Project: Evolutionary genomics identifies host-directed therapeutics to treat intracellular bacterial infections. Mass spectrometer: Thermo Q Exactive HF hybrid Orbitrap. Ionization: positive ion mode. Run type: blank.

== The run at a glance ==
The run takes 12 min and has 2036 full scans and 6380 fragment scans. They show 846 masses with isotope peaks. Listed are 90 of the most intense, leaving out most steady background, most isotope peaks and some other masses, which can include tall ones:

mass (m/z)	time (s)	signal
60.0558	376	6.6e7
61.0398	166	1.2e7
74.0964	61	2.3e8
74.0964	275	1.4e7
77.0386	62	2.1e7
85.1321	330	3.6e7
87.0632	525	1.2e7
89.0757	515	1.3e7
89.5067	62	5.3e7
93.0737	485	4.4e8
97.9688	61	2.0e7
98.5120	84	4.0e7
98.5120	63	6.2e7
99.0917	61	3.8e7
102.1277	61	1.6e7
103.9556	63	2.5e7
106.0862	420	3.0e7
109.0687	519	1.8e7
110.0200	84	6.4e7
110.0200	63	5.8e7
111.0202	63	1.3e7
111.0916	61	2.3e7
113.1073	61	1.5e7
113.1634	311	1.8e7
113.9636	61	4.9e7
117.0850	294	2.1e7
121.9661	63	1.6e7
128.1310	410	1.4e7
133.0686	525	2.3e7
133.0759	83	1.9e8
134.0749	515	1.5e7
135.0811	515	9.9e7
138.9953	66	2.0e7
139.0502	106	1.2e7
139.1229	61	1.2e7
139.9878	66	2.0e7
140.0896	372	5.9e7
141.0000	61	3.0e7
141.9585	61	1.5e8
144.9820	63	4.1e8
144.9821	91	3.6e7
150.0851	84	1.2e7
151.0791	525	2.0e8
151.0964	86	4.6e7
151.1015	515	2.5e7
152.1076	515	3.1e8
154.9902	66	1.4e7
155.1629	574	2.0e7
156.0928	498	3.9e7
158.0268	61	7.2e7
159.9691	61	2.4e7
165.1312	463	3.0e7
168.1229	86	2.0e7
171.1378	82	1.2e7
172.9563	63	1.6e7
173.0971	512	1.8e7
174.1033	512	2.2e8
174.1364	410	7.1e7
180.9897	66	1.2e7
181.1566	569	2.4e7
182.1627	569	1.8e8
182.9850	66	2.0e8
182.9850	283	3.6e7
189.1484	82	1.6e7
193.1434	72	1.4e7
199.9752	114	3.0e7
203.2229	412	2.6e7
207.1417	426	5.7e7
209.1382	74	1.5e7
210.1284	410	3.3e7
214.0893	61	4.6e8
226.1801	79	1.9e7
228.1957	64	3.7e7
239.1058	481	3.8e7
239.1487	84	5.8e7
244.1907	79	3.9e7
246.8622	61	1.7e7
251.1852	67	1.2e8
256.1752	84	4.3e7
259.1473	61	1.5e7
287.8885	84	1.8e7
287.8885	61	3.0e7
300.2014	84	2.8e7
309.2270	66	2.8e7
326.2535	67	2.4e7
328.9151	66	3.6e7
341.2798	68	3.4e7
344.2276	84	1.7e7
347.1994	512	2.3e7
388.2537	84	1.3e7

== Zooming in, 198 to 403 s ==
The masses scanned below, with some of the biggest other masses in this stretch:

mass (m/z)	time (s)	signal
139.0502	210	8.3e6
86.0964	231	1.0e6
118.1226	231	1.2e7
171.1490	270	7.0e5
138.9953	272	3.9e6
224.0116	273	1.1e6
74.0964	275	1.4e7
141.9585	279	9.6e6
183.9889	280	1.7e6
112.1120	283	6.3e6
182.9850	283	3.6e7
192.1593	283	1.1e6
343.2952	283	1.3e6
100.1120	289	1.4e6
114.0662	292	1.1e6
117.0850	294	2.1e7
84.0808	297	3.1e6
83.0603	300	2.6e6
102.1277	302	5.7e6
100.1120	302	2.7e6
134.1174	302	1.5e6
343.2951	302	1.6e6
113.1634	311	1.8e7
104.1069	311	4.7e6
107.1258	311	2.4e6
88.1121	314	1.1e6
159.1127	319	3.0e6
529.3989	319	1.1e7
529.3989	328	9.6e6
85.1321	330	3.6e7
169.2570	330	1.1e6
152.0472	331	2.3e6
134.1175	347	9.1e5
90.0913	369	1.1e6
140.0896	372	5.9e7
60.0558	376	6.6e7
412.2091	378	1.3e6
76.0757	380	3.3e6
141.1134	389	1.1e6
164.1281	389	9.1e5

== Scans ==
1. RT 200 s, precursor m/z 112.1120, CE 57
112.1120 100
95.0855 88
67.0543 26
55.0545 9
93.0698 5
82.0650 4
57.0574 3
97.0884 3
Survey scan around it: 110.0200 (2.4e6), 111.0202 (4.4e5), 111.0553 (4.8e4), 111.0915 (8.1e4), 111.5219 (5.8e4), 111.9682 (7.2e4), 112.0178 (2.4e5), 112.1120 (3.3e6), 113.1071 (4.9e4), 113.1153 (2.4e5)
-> The ion is C7H14N+.
Assigned peaks:
  m/z 112.1120 precursor
  m/z 95.0855 C7H11+ loss of NH3
  m/z 82.0650 C5H8N+ loss of C2H6
  m/z 67.0543 C5H7+ loss of C2H7N
  m/z 55.0545 C4H7+ loss of C3H7N

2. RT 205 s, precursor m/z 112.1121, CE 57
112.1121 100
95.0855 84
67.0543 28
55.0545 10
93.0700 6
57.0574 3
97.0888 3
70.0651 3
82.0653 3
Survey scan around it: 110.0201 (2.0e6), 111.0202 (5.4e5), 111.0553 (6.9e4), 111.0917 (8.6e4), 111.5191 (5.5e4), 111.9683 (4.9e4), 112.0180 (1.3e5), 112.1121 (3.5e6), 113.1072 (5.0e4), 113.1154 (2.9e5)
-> The ion is C7H14N+.
Assigned peaks:
  m/z 112.1121 precursor
  m/z 95.0855 C7H11+ loss of NH3
  m/z 67.0543 C5H7+ loss of C2H7N
  m/z 55.0545 C4H7+ loss of C3H7N

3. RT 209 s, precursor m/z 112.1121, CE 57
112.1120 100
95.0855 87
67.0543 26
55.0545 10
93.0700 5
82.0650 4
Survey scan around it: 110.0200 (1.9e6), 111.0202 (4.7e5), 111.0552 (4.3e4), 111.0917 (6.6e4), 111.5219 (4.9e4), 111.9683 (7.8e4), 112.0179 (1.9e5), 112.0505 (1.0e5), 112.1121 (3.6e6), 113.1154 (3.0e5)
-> The ion is C7H14N+.
Assigned peaks:
  m/z 112.1120 precursor
  m/z 95.0855 C7H11+ loss of NH3
  m/z 82.0650 C5H8N+ loss of C2H6
  m/z 67.0543 C5H7+ loss of C2H7N
  m/z 55.0545 C4H7+ loss of C3H7N

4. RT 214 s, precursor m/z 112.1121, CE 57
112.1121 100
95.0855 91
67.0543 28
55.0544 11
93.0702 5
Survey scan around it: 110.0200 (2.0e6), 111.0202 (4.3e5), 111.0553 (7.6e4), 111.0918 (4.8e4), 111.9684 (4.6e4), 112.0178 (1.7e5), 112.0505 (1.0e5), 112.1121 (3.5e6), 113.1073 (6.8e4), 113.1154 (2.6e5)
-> The ion is C7H14N+.
Assigned peaks:
  m/z 112.1121 precursor
  m/z 95.0855 C7H11+ loss of NH3
  m/z 67.0543 C5H7+ loss of C2H7N
  m/z 55.0544 C4H7+ loss of C3H7N

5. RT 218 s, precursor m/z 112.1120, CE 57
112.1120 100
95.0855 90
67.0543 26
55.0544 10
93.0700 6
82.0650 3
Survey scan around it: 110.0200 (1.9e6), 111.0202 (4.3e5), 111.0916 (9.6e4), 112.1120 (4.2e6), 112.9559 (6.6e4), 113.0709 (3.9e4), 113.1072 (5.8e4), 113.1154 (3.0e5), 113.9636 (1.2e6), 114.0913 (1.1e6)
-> The ion is C7H14N+.
Assigned peaks:
  m/z 112.1120 precursor
  m/z 95.0855 C7H11+ loss of NH3
  m/z 67.0543 C5H7+ loss of C2H7N
  m/z 55.0544 C4H7+ loss of C3H7N

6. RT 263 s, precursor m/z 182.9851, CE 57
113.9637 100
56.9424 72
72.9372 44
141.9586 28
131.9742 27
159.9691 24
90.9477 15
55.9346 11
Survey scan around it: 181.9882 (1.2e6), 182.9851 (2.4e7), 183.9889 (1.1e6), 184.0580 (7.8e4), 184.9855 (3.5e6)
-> Reads as inorganic or metal-containing ion.

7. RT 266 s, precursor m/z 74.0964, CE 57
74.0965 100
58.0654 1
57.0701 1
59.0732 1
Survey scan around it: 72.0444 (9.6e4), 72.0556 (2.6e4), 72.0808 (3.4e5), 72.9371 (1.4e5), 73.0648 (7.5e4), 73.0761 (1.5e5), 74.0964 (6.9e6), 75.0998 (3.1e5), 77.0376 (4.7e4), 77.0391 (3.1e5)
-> The ion is C4H12N+. May be an in-source fragment.
Assigned peaks:
  m/z 74.0965 precursor
  m/z 58.0654 C3H8N+ loss of CH4
  m/z 57.0701 C4H9+ loss of NH3

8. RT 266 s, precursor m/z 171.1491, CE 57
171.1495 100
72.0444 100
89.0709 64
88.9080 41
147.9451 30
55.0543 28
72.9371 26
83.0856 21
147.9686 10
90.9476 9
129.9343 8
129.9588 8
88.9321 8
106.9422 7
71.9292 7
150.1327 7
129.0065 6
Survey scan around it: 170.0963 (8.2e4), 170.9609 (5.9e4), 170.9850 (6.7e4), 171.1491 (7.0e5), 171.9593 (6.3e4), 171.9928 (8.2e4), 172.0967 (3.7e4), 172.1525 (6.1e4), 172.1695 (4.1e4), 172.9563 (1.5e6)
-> Likely formula C9H18N2O ([M+H]+, ion C9H19N2O+). This scan alone may not settle the call.
Assigned peaks:
  m/z 171.1495 precursor
  m/z 89.0709 C3H9N2O+ loss of C6H10
  m/z 83.0856 C6H11+ loss of C3H8N2O
  m/z 72.0444 C3H6NO+ loss of C6H13N
  m/z 55.0543 C4H7+
Candidates for C9H18N2O [M+H]+, with the chance of each:
  3-Cyclohexyl-1,1-dimethylurea, CN(C)C(=O)NC1CCCCC1, p=26%
  not listed, p=74%

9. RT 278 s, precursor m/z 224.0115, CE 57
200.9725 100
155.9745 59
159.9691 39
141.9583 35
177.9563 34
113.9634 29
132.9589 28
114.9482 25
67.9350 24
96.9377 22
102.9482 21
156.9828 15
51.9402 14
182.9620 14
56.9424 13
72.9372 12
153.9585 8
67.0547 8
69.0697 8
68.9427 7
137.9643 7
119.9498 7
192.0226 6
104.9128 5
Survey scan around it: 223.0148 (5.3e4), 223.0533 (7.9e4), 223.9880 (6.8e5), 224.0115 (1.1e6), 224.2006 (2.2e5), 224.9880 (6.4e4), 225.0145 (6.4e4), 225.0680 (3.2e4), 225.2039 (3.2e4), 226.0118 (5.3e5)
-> Reads as inorganic or metal-containing ion.

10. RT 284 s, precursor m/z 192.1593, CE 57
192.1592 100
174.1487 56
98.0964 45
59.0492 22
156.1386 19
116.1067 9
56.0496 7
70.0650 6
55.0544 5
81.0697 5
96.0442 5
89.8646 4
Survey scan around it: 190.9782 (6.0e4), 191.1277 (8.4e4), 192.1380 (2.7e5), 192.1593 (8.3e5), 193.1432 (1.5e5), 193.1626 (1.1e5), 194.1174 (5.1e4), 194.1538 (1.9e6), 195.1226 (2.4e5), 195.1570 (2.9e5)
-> [M+H]+ of C9H21NO3. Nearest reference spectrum Triisopropanolamine, CC(O)CN(CC(C)O)CC(C)O; the fit is partial, so an isomer is as likely.
Assigned peaks:
  m/z 192.1592 precursor
  m/z 174.1487 C9H20NO2+ loss of H2O
  m/z 156.1386 C9H18NO+ loss of 2 H2O
  m/z 116.1067 C6H14NO+ loss of C3H8O2
  m/z 98.0964 C6H12N+
  m/z 81.0697 C6H9+
  m/z 59.0492 C3H7O+

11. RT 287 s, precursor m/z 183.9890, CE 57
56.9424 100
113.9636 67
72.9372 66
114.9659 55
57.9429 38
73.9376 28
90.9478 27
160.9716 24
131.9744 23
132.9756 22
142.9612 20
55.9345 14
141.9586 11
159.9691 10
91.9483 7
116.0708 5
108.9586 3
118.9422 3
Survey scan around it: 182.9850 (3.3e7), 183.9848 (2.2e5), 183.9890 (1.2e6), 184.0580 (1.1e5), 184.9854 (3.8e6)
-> Reads as inorganic or metal-containing ion.

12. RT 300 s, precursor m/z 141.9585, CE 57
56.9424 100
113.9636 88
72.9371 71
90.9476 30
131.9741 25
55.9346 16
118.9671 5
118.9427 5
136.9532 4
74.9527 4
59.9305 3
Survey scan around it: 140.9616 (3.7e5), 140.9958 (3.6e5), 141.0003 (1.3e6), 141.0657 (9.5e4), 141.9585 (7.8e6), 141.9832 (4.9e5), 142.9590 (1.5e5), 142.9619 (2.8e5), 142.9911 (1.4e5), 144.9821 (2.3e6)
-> Reads as inorganic or metal-containing ion.

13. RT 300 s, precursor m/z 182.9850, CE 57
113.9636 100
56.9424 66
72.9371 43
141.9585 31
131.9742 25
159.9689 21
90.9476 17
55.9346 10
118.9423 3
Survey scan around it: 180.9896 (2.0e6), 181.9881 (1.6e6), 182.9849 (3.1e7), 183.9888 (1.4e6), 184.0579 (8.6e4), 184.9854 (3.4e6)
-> Reads as inorganic or metal-containing ion.

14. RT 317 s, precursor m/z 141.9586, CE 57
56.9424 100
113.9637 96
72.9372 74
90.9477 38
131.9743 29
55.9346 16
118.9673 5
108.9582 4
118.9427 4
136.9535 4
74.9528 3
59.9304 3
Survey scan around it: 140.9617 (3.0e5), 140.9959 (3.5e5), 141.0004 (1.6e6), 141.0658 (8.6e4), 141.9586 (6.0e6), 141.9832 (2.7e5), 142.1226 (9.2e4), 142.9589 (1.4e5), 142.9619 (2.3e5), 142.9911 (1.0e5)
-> Reads as inorganic or metal-containing ion.

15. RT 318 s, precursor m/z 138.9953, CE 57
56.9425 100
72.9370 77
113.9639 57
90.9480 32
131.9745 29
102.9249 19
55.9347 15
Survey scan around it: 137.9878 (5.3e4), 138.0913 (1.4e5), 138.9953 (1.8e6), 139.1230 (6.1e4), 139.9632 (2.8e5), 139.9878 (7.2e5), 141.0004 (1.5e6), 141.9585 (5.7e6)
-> Reads as inorganic or metal-containing ion.

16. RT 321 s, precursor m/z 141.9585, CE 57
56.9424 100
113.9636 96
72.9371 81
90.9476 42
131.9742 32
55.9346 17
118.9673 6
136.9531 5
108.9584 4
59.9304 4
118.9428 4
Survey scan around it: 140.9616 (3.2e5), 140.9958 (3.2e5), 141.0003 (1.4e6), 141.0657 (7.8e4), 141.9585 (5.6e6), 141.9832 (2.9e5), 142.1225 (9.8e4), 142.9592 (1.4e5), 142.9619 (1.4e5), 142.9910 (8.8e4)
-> Reads as inorganic or metal-containing ion.

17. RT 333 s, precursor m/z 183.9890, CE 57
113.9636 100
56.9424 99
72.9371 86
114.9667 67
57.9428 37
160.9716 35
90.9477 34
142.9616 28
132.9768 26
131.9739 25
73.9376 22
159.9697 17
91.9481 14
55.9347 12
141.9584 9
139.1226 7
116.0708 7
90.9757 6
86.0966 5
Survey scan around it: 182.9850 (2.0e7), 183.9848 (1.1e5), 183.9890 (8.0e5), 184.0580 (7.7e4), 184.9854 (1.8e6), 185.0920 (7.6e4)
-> Reads as inorganic or metal-containing ion.

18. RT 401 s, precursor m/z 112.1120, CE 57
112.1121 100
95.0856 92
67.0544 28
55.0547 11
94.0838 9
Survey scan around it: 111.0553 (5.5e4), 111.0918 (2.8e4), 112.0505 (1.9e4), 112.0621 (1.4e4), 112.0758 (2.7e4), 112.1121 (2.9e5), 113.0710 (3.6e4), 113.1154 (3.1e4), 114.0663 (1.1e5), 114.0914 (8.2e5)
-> The ion is C7H14N+. May be an in-source fragment.
Assigned peaks:
  m/z 112.1121 precursor
  m/z 95.0856 C7H11+ loss of NH3
  m/z 67.0544 C5H7+ loss of C2H7N
  m/z 55.0547 C4H7+ loss of C3H7N

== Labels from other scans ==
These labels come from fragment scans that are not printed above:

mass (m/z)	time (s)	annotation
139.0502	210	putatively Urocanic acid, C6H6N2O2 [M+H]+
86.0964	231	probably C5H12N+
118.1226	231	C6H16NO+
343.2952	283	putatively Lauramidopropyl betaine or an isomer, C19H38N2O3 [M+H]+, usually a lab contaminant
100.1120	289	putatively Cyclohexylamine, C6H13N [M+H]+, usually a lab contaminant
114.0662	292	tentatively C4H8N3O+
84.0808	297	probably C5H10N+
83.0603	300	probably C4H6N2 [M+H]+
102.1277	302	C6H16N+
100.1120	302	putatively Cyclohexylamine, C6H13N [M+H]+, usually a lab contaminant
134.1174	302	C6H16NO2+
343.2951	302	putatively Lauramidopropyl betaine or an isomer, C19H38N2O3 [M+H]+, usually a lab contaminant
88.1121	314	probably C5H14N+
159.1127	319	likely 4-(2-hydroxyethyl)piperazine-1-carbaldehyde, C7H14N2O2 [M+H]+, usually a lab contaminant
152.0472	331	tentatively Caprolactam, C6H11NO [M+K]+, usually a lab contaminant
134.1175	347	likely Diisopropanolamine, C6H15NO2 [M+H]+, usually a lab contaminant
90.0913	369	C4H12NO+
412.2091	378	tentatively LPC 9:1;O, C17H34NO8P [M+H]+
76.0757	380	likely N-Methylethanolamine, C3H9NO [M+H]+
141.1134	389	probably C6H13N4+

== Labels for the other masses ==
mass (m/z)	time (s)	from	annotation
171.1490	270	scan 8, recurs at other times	probably C9H18N2O [M+H]+ (perhaps background, or a peak's tail)
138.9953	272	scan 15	probably an inorganic or metal-containing ion
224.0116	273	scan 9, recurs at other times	probably an inorganic or metal-containing ion (perhaps background, or a peak's tail)
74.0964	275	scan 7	C4H12N+
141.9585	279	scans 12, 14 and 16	probably an inorganic or metal-containing ion
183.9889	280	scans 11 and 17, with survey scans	probably an isotope peak of 182.9850
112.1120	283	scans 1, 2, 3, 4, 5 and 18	C7H14N+
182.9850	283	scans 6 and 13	probably an inorganic or metal-containing ion
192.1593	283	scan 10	tentatively Triisopropanolamine or an isomer, C9H21NO3 [M+H]+, usually a lab contaminant
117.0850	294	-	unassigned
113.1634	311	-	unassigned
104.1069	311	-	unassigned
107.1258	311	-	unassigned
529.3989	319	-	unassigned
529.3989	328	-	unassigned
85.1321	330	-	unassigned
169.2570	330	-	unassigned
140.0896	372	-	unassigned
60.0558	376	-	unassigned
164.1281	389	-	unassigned